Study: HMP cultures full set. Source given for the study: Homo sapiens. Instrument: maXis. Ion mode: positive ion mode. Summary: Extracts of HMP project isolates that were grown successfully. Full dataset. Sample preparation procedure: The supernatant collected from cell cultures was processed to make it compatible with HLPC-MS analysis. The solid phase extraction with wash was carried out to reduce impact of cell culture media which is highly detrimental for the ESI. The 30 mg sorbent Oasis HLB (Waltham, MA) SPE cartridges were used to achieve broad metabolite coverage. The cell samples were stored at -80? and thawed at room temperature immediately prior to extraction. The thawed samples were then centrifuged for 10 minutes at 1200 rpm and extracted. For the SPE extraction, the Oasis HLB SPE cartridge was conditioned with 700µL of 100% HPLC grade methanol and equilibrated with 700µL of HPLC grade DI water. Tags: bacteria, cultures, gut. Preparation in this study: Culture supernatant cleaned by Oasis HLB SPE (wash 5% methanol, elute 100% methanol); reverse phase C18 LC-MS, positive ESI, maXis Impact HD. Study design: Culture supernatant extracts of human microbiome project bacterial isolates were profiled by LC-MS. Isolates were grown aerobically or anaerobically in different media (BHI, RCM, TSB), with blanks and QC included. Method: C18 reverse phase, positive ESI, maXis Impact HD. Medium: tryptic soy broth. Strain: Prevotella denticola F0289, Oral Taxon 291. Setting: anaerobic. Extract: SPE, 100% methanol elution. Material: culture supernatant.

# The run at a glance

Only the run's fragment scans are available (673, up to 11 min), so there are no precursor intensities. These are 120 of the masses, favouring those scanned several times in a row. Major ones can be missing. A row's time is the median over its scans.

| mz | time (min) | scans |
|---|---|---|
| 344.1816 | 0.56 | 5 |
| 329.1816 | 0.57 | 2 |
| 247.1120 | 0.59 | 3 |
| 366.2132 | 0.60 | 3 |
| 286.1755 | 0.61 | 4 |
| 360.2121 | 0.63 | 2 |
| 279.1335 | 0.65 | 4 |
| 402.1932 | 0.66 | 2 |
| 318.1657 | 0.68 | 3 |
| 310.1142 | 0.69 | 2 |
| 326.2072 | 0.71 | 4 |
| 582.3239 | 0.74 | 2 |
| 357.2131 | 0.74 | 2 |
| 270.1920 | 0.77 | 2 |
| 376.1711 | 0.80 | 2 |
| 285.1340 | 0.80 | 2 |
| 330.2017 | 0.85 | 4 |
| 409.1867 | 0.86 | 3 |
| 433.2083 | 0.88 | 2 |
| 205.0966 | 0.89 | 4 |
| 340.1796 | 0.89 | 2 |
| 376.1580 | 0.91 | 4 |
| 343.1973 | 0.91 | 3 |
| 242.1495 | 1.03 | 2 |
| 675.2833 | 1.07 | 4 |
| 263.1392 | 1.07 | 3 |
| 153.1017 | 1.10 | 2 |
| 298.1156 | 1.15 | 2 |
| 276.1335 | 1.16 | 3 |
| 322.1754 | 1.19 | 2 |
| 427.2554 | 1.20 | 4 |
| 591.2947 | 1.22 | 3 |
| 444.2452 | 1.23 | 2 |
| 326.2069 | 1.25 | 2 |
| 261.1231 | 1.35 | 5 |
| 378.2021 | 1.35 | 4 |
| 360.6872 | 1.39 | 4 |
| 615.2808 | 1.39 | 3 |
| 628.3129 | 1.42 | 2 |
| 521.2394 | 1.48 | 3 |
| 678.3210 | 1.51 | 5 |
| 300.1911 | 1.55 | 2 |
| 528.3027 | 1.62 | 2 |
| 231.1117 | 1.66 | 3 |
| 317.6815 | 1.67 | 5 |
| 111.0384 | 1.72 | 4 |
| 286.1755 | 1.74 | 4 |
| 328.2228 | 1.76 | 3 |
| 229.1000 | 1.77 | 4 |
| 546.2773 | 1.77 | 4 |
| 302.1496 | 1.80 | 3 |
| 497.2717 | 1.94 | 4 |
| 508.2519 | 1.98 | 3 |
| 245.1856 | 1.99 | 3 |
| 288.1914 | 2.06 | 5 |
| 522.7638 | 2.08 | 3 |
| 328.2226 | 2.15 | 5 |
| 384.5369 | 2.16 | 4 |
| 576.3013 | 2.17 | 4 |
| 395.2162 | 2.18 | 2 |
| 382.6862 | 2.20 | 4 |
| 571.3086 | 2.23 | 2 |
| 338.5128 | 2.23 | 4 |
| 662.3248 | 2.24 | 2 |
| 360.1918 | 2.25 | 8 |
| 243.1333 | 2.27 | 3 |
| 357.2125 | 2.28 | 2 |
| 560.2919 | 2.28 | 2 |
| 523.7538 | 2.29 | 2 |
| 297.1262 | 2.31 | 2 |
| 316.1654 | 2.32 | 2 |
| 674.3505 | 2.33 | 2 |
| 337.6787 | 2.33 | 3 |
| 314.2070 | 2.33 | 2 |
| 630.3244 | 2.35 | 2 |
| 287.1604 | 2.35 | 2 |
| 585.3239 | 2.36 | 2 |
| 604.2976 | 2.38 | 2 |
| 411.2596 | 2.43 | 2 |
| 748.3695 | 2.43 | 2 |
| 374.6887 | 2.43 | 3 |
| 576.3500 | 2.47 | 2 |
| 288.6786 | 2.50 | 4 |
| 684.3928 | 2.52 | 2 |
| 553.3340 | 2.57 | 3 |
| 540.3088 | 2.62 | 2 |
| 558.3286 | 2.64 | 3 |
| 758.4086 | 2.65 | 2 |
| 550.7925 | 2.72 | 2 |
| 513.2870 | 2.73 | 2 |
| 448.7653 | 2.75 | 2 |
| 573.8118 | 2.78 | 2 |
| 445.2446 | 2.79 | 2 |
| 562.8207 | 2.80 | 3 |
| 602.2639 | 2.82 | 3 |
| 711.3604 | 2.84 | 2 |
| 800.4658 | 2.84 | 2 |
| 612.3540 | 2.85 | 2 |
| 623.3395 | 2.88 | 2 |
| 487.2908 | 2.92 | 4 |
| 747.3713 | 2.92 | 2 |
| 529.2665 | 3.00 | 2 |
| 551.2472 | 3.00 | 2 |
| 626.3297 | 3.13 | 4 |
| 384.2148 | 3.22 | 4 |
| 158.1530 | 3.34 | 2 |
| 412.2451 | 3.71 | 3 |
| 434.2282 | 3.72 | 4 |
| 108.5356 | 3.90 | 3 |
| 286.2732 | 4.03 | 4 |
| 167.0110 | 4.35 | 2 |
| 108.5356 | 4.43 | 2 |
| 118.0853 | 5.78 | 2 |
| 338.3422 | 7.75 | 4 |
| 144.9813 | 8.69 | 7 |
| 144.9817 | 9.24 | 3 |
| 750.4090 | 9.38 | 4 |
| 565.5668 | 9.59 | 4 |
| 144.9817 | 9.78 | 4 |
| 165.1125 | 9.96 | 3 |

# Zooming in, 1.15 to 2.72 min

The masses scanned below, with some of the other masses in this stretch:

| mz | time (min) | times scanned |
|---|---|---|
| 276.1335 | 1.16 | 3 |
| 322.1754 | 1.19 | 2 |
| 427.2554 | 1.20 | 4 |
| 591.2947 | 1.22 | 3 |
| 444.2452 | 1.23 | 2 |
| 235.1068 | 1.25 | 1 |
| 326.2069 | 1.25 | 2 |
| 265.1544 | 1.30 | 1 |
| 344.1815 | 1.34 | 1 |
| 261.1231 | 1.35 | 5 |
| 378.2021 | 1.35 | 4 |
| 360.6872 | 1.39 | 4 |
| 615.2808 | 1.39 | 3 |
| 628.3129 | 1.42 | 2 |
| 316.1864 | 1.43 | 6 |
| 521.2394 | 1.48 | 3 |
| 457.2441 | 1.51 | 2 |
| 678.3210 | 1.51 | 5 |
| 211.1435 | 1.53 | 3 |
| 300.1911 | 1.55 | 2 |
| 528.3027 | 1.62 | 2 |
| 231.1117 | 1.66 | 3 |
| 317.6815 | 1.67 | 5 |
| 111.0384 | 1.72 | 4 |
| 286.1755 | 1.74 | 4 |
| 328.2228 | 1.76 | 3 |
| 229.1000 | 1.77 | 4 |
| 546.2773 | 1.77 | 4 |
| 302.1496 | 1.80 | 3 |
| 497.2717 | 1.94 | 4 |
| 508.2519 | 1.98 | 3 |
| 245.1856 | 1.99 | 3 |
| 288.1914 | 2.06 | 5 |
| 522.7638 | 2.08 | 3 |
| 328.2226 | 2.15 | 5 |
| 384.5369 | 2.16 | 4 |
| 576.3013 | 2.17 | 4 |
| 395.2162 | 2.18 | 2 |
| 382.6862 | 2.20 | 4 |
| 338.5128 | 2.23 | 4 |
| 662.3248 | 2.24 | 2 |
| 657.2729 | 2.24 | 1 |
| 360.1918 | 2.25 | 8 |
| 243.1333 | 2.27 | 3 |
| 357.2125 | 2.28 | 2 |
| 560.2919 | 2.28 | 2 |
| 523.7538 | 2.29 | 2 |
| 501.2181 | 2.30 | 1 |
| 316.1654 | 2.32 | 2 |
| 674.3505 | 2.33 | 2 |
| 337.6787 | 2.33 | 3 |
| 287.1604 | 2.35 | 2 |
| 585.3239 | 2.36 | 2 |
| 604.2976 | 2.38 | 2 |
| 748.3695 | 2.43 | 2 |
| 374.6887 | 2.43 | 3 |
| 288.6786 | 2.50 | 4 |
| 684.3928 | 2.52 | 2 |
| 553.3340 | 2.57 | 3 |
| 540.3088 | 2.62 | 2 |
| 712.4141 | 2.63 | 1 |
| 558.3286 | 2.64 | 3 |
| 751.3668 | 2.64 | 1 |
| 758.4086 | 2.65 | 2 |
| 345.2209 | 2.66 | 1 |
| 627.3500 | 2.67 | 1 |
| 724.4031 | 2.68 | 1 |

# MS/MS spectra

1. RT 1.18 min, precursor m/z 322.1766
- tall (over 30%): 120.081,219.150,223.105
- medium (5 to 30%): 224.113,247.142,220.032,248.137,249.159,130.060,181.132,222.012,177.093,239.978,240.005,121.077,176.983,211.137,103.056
Losses from the precursor: C2H5NO2 to 247.142. Likely Val-Phe-Gly, CC(C)C(N)C(=O)NC(Cc1ccccc1)C(=O)NCC(=O)O or a close isomer (C16H23N3O4, [M+H]+). A better scan would help confirm this.

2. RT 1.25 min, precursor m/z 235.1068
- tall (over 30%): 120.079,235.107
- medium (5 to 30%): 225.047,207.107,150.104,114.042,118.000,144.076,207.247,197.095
Tentatively CYCLO(-PHE-SER), O=C1NC(Cc2ccccc2)C(=O)NC1CO or a related isomer (C12H14N2O3, [M+H]+). Likely class: Carboxylic acids and derivatives. A better scan would help confirm this.

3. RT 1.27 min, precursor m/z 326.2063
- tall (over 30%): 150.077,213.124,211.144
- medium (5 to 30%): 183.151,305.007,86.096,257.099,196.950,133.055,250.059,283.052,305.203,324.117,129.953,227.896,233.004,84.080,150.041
Composition C16H28N3O4+; not identified further. A better scan would help confirm this.

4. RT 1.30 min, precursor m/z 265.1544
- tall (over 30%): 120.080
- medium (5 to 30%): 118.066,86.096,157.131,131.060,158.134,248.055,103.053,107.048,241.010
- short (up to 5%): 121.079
Likely Phenylalanylvaline, CC(C)C(NC(=O)C(N)Cc1ccccc1)C(=O)O or a close isomer (C14H20N2O3, [M+H]+). Likely class: Carboxylic acids and derivatives.

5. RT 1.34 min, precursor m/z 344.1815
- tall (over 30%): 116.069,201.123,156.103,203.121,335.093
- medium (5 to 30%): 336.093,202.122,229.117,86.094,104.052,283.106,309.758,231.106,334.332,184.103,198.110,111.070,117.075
C15H26N3O6+; most likely C15H25N3O6 as [M+H]+. No structure assigned.

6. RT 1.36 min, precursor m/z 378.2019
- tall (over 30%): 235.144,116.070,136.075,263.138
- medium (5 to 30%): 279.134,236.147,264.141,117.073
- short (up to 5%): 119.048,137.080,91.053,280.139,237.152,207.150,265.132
Likely Tyr-Val-Pro, CC(C)C(NC(=O)C(N)Cc1ccc(O)cc1)C(=O)N1CCCC1C(=O)O or a close isomer (C19H27N3O5, [M+H]+). Likely class: Carboxylic acids and derivatives.

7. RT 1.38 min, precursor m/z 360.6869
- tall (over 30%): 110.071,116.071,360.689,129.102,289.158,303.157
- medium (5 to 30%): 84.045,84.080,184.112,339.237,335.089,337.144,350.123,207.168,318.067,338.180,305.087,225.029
Low-mass fragments fit 116.071 C5H10NO2+, 84.080 C5H10N+, 84.045 C4H6NO+.

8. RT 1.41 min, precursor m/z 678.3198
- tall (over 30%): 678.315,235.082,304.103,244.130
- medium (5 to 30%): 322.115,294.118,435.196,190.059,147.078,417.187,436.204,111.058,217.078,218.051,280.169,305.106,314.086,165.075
Ion formula probably C29H44N9O10+.

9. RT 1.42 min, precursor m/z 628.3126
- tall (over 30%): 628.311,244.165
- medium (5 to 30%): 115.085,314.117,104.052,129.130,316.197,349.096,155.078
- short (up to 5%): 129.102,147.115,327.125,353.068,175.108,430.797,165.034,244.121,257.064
C27H46N7O8S+; most likely C27H45N7O8S as [M+H]+. No structure assigned. Likely class: Polypeptides. A better scan would help confirm this.
Chance of each structure for C27H45N7O8S [M+H]+: CSCCC(NC(=O)C(C)NC(=O)C1CCC(=O)N1)C(=O)NC(C)C(=O)N1CCCC1C(=O)NC(CCCCN)C(=O)O (in silico): 0.16; other: 0.84

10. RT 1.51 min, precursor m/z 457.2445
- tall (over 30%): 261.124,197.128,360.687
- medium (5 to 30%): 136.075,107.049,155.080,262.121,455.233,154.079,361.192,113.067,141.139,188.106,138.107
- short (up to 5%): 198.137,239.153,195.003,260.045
Tentatively Mabetailiamide, CC(C)C1NC(=O)C2CCCN2C(=O)C(Cc2ccc(O)cc2)NC(=O)C2CCCN2C1=O or a related isomer (C24H32N4O5, [M+H]+). Likely class: Carboxylic acids and derivatives.

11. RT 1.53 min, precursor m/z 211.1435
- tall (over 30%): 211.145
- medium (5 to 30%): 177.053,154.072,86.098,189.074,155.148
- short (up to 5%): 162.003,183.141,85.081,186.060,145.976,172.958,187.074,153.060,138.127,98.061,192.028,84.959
C11H19N2O2+; most likely C11H18N2O2 as [M+H]+. No structure assigned.

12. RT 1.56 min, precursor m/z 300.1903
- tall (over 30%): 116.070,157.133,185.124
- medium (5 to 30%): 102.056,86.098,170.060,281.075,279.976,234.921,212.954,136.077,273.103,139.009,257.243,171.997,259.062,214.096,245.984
C14H26N3O4+; most likely C14H25N3O4 as [M+H]+. No structure assigned. A better scan would help confirm this.

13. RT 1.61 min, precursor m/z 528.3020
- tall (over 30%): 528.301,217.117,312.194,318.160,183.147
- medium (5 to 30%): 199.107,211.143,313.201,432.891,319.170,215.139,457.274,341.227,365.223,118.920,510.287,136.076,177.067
C24H42N5O8+; most likely C24H41N5O8 as [M+H]+. No structure assigned. A better scan would help confirm this.

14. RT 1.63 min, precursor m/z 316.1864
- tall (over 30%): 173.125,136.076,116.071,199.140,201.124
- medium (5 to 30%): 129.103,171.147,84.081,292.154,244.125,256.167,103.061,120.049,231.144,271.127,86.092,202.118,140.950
Losses from the precursor: C2H7N to 271.127. Composition C14H26N3O5+; not identified further. A better scan would help confirm this.

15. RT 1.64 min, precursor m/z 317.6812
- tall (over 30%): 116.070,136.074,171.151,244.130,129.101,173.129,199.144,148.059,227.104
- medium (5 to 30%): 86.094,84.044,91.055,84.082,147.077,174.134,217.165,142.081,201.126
Low-mass fragments fit 116.070 C5H10NO2+, 91.055 C7H7+, 84.082 C5H10N+, 84.044 C4H6NO+.

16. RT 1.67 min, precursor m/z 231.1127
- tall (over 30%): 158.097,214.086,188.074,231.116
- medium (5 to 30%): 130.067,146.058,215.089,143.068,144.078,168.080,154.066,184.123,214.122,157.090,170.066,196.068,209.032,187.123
Losses from the precursor: NH3 to 214.086. Composition C13H15N2O2+; not identified further. A better scan would help confirm this.

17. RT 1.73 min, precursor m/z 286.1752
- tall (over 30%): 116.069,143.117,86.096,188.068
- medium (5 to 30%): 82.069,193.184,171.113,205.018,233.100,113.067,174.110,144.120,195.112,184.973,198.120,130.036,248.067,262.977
C13H24N3O4+; most likely C13H23N3O4 as [M+H]+. No structure assigned. Likely class: Carboxylic acids and derivatives.
Chance of each structure for C13H23N3O4 [M+H]+: CC(C)CC(N)C(=O)NCC(=O)N1CCCC1C(=O)O: 0.15; Gly-Ile-Pro, CCC(C)C(NC(=O)CN)C(=O)N1CCCC1C(=O)O: 0.13; Gly-Leu-Pro, CC(C)CC(NC(=O)CN)C(=O)N1CCCC1C(=O)O: 0.12; Ile-Gly-Pro, CCC(C)C(N)C(=O)NCC(=O)N1CCCC1C(=O)O: 0.07; Ala-Val-Pro, CC(N)C(=O)NC(C(=O)N1CCCC1C(=O)O)C(C)C: 0.06; other: 0.47

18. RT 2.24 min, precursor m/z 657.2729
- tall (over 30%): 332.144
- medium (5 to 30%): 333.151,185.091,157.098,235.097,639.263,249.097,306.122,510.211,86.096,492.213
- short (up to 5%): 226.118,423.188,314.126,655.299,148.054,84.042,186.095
C27H41N6O13+; most likely C27H40N6O13 as [M+H]+. No structure assigned.
Chance of each structure for C27H40N6O13 [M+H]+: CC(C)C(NC(=O)C(CC(=O)O)NC(=O)C1CCC(=O)N1)C(=O)N1CCCC1C(=O)NC(CO)C(=O)NC(CCC(=O)O)C(=O)O (in silico): 0.22; other: 0.78

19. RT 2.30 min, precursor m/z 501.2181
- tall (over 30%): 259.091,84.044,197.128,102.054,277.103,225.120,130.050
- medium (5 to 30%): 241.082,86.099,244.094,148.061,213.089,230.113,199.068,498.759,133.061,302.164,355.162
Losses from the precursor: C6H10O4 to 355.162. Low-mass fragments fit 130.050 C5H8NO3+, 102.054 C4H8NO2+, 84.044 C4H6NO+.

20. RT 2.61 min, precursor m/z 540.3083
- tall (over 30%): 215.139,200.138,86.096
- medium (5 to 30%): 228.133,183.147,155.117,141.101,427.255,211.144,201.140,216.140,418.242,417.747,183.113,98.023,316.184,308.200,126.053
Low-mass fragments fit 98.023 C4H4NO2+, 86.096 C5H12N+.

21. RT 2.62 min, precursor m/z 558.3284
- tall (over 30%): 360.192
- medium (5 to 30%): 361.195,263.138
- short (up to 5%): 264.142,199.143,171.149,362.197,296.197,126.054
Likely CC(C)C(N)C(=O)NC(C(=O)N1CCCC1C(=O)N1CCCC1C(=O)NC(Cc1ccccc1)C(=O)O)C(C)C or a close isomer (C29H43N5O6, [M+H]+). Likely class: Polypeptides.

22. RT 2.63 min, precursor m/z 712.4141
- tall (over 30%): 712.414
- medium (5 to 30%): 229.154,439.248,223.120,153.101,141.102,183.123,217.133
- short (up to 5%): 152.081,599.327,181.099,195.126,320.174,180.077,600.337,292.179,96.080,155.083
Low-mass fragments fit 141.102 C7H13N2O+, 96.080 C6H10N+.

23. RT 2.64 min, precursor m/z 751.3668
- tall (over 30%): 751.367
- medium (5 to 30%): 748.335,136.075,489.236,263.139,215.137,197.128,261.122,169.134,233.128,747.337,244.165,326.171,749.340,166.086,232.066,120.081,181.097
Ion formula probably C38H51N6O10+. Likely class: Carboxylic acids and derivatives.

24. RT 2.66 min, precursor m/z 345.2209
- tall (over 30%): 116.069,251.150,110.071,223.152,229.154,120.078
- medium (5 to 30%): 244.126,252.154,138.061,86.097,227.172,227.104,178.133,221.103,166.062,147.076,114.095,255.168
Low-mass fragments fit 147.076 C5H11N2O3+, 116.069 C5H10NO2+, 86.097 C5H12N+. Ranked ion formulas (unconfirmed): C17H33N2O3S+, score 0.14.

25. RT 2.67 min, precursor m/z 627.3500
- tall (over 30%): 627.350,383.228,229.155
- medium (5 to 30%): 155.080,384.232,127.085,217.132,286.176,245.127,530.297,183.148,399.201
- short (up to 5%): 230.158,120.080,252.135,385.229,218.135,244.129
Likely Isoleucine, L-prolyl-phenylalanyl-prolylglycyl-prolyl-, CCC(C)C(NC(=O)C1CCCN1C(=O)CNC(=O)C1CCCN1C(=O)C(Cc1ccccc1)NC(=O)C1CCCN1)C(=O)O or a close isomer (C32H46N6O7, [M+H]+). Likely class: Polypeptides.

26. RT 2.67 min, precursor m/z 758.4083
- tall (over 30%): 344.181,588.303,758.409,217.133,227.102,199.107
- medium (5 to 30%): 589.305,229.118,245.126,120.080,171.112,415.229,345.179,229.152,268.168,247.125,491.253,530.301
C37H56N7O10+; most likely C37H55N7O10 as [M+H]+. No structure assigned. Likely class: Carboxylic acids and derivatives.
Chance of each structure for C37H55N7O10 [M+H]+: CC(NC(=O)C(N)C(C)C)C(=O)N1CCCC1C(=O)NC(Cc1ccccc1)C(=O)N1CCCC1C(=O)NC(CCC(=O)O)C(=O)NC(C(=O)O)C(C)C (in silico): 0.22; other: 0.78

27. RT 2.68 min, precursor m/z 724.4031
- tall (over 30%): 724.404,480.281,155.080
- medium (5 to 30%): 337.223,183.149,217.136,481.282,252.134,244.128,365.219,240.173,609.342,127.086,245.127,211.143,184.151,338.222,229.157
C37H54N7O8+; most likely C37H53N7O8 as [M+H]+. No structure assigned. Likely class: Polypeptides.
Chance of each structure for C37H53N7O8 [M+H]+: CCC(C)C(NC(=O)C1CCCN1C(=O)CNC(=O)C1CCCN1C(=O)C(Cc1ccccc1)NC(=O)C1CCCN1)C(=O)N1CCCC1C(=O)O (in silico): 0.15; CC(C)CC(NC(=O)C1CCCN1C(=O)CNC(=O)C1CCCN1C(=O)C(Cc1ccccc1)NC(=O)C1CCCN1)C(=O)N1CCCC1C(=O)O (in silico): 0.03; other: 0.82

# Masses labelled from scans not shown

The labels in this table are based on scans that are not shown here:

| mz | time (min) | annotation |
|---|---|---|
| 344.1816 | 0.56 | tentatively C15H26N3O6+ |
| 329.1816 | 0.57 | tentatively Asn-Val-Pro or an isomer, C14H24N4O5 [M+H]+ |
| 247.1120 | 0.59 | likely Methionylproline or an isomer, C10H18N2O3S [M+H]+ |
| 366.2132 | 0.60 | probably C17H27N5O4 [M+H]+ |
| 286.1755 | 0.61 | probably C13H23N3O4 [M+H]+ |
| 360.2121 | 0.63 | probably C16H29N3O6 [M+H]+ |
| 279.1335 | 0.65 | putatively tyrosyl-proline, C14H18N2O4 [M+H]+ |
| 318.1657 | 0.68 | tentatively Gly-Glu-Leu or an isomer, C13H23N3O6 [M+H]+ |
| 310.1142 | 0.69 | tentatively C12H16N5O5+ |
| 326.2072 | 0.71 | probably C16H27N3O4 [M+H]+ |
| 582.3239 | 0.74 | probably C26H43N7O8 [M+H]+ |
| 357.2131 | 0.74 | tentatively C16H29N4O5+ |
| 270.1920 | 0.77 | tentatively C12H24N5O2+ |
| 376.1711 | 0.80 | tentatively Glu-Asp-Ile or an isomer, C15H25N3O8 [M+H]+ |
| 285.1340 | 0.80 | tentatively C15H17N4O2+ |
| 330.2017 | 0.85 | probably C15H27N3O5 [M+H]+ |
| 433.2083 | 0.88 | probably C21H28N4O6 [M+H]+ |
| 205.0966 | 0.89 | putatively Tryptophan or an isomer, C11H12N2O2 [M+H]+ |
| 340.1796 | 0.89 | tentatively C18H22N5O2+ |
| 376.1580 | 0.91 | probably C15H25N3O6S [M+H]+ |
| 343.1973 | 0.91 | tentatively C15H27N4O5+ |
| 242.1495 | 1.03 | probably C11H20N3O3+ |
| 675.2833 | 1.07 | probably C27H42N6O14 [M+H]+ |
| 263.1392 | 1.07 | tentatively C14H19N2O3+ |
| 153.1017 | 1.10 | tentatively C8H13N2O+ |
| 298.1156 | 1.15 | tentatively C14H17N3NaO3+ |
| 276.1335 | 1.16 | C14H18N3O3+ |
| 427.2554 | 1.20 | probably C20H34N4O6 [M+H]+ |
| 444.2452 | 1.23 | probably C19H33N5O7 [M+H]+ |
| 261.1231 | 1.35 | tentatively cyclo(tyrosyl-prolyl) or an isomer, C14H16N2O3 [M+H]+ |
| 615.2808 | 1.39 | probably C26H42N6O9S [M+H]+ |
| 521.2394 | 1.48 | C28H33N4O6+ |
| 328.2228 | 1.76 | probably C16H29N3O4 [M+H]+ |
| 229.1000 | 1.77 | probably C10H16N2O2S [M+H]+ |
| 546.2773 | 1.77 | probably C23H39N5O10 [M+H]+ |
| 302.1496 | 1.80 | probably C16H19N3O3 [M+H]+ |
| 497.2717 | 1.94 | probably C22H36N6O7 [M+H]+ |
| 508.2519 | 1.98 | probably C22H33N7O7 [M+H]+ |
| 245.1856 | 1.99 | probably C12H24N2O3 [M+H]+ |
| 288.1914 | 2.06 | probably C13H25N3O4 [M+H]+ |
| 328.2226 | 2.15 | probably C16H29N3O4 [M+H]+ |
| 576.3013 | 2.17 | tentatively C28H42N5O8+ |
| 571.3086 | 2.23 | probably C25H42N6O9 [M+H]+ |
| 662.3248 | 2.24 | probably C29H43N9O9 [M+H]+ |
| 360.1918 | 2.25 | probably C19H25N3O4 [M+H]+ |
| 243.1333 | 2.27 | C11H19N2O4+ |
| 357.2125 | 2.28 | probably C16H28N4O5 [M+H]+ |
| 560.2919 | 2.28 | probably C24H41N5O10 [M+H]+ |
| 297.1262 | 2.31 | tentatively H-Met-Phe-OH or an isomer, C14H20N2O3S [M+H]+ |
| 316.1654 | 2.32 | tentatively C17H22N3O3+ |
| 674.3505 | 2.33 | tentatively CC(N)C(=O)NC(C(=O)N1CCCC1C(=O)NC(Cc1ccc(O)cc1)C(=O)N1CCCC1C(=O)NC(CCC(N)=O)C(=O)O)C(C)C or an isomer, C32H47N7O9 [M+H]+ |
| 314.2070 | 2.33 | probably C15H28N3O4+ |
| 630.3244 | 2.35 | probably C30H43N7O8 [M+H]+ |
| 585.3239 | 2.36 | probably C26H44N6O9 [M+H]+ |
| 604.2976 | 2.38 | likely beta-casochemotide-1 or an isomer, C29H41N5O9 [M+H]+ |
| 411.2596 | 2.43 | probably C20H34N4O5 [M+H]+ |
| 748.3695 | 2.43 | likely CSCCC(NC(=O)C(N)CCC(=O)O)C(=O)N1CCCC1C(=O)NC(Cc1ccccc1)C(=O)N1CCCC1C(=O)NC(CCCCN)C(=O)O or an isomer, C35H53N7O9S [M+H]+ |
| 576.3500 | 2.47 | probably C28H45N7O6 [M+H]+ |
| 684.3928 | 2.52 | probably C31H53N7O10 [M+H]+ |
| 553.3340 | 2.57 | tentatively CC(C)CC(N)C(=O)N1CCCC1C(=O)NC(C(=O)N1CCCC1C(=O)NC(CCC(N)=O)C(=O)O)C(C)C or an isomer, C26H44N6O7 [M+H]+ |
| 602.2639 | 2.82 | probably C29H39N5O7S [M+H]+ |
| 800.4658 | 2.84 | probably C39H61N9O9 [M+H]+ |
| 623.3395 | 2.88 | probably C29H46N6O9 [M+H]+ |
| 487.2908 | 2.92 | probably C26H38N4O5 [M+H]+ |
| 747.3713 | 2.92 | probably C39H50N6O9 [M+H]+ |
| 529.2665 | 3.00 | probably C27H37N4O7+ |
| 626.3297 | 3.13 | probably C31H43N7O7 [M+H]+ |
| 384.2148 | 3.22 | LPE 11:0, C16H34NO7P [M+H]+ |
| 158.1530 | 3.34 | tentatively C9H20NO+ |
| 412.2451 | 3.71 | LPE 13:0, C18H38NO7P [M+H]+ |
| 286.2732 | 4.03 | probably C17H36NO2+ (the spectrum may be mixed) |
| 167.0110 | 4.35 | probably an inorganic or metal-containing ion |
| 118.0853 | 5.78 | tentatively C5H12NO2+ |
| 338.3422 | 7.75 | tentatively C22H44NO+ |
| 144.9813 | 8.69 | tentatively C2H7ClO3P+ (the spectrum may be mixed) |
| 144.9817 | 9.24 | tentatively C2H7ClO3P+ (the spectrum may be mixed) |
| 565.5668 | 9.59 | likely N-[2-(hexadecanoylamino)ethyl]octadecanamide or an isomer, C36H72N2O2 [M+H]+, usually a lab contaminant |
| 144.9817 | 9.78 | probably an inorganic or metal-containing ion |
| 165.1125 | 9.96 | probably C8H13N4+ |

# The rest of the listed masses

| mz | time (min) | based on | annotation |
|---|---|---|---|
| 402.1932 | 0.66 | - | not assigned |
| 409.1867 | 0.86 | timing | probably [2M+H]+ of the molecule that gives 205.0966 (putatively Tryptophan or an isomer) |
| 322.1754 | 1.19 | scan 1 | likely Val-Phe-Gly or an isomer, C16H23N3O4 [M+H]+ |
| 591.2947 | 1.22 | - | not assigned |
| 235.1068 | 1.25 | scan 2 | tentatively CYCLO(-PHE-SER) or an isomer, C12H14N2O3 [M+H]+ |
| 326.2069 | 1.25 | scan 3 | probably C16H28N3O4+ |
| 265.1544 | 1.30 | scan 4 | likely Phenylalanylvaline or an isomer, C14H20N2O3 [M+H]+ |
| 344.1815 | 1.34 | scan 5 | probably C15H25N3O6 [M+H]+ |
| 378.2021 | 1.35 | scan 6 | likely Tyr-Val-Pro or an isomer, C19H27N3O5 [M+H]+ |
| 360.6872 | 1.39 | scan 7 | not assigned |
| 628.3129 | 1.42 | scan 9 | probably C27H45N7O8S [M+H]+ |
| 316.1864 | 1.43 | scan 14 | probably C14H26N3O5+ |
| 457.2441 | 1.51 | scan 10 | tentatively Mabetailiamide or an isomer, C24H32N4O5 [M+H]+ |
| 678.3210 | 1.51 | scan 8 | tentatively C29H44N9O10+ |
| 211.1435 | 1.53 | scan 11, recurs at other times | probably C11H18N2O2 [M+H]+ (perhaps background, or a peak's tail) |
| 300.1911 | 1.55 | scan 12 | probably C14H25N3O4 [M+H]+ |
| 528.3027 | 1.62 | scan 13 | probably C24H41N5O8 [M+H]+ |
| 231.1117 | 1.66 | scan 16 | probably C13H15N2O2+ |
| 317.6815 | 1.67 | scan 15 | not assigned |
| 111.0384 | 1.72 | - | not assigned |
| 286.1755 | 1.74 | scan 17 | probably C13H23N3O4 [M+H]+ |
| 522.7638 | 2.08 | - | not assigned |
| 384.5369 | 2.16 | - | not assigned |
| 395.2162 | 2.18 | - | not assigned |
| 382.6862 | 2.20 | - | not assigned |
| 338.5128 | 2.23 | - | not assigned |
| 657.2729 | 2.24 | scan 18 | probably C27H40N6O13 [M+H]+ |
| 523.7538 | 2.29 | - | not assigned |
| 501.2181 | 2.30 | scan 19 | not assigned |
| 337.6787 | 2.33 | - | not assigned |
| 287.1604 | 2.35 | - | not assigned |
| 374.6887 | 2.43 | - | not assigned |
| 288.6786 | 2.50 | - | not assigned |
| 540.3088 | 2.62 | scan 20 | not assigned |
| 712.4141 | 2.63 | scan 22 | not assigned |
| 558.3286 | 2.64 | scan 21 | likely CC(C)C(N)C(=O)NC(C(=O)N1CCCC1C(=O)N1CCCC1C(=O)NC(Cc1ccccc1)C(=O)O)C(C)C or an isomer, C29H43N5O6 [M+H]+ |
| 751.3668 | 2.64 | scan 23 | tentatively C38H51N6O10+ |
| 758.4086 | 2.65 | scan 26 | probably C37H55N7O10 [M+H]+ |
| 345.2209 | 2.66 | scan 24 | not assigned |
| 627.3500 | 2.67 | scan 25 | likely Isoleucine, L-prolyl-phenylalanyl-prolylglycyl-prolyl- or an isomer, C32H46N6O7 [M+H]+ |
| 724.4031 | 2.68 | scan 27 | probably C37H53N7O8 [M+H]+ |
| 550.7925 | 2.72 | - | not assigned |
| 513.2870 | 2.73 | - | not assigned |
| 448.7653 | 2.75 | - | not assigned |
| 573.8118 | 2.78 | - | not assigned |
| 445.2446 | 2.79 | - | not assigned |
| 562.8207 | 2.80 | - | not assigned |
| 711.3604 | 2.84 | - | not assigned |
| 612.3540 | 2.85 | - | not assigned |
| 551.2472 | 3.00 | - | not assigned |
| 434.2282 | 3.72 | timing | probably [M+Na]+ of the molecule that gives 412.2451 (LPE 13:0) |
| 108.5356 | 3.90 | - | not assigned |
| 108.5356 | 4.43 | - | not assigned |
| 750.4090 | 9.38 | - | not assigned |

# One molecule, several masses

- At 0.89 min, 2 masses probably come from one molecule, putatively Tryptophan or an isomer (C11H12N2O2): 205.0966 [M+H]+ and 409.1867 [2M+H]+.
- At 3.71 min, 2 masses probably come from one molecule, LPE 13:0 (C18H38NO7P): 412.2451 [M+H]+ and 434.2282 [M+Na]+.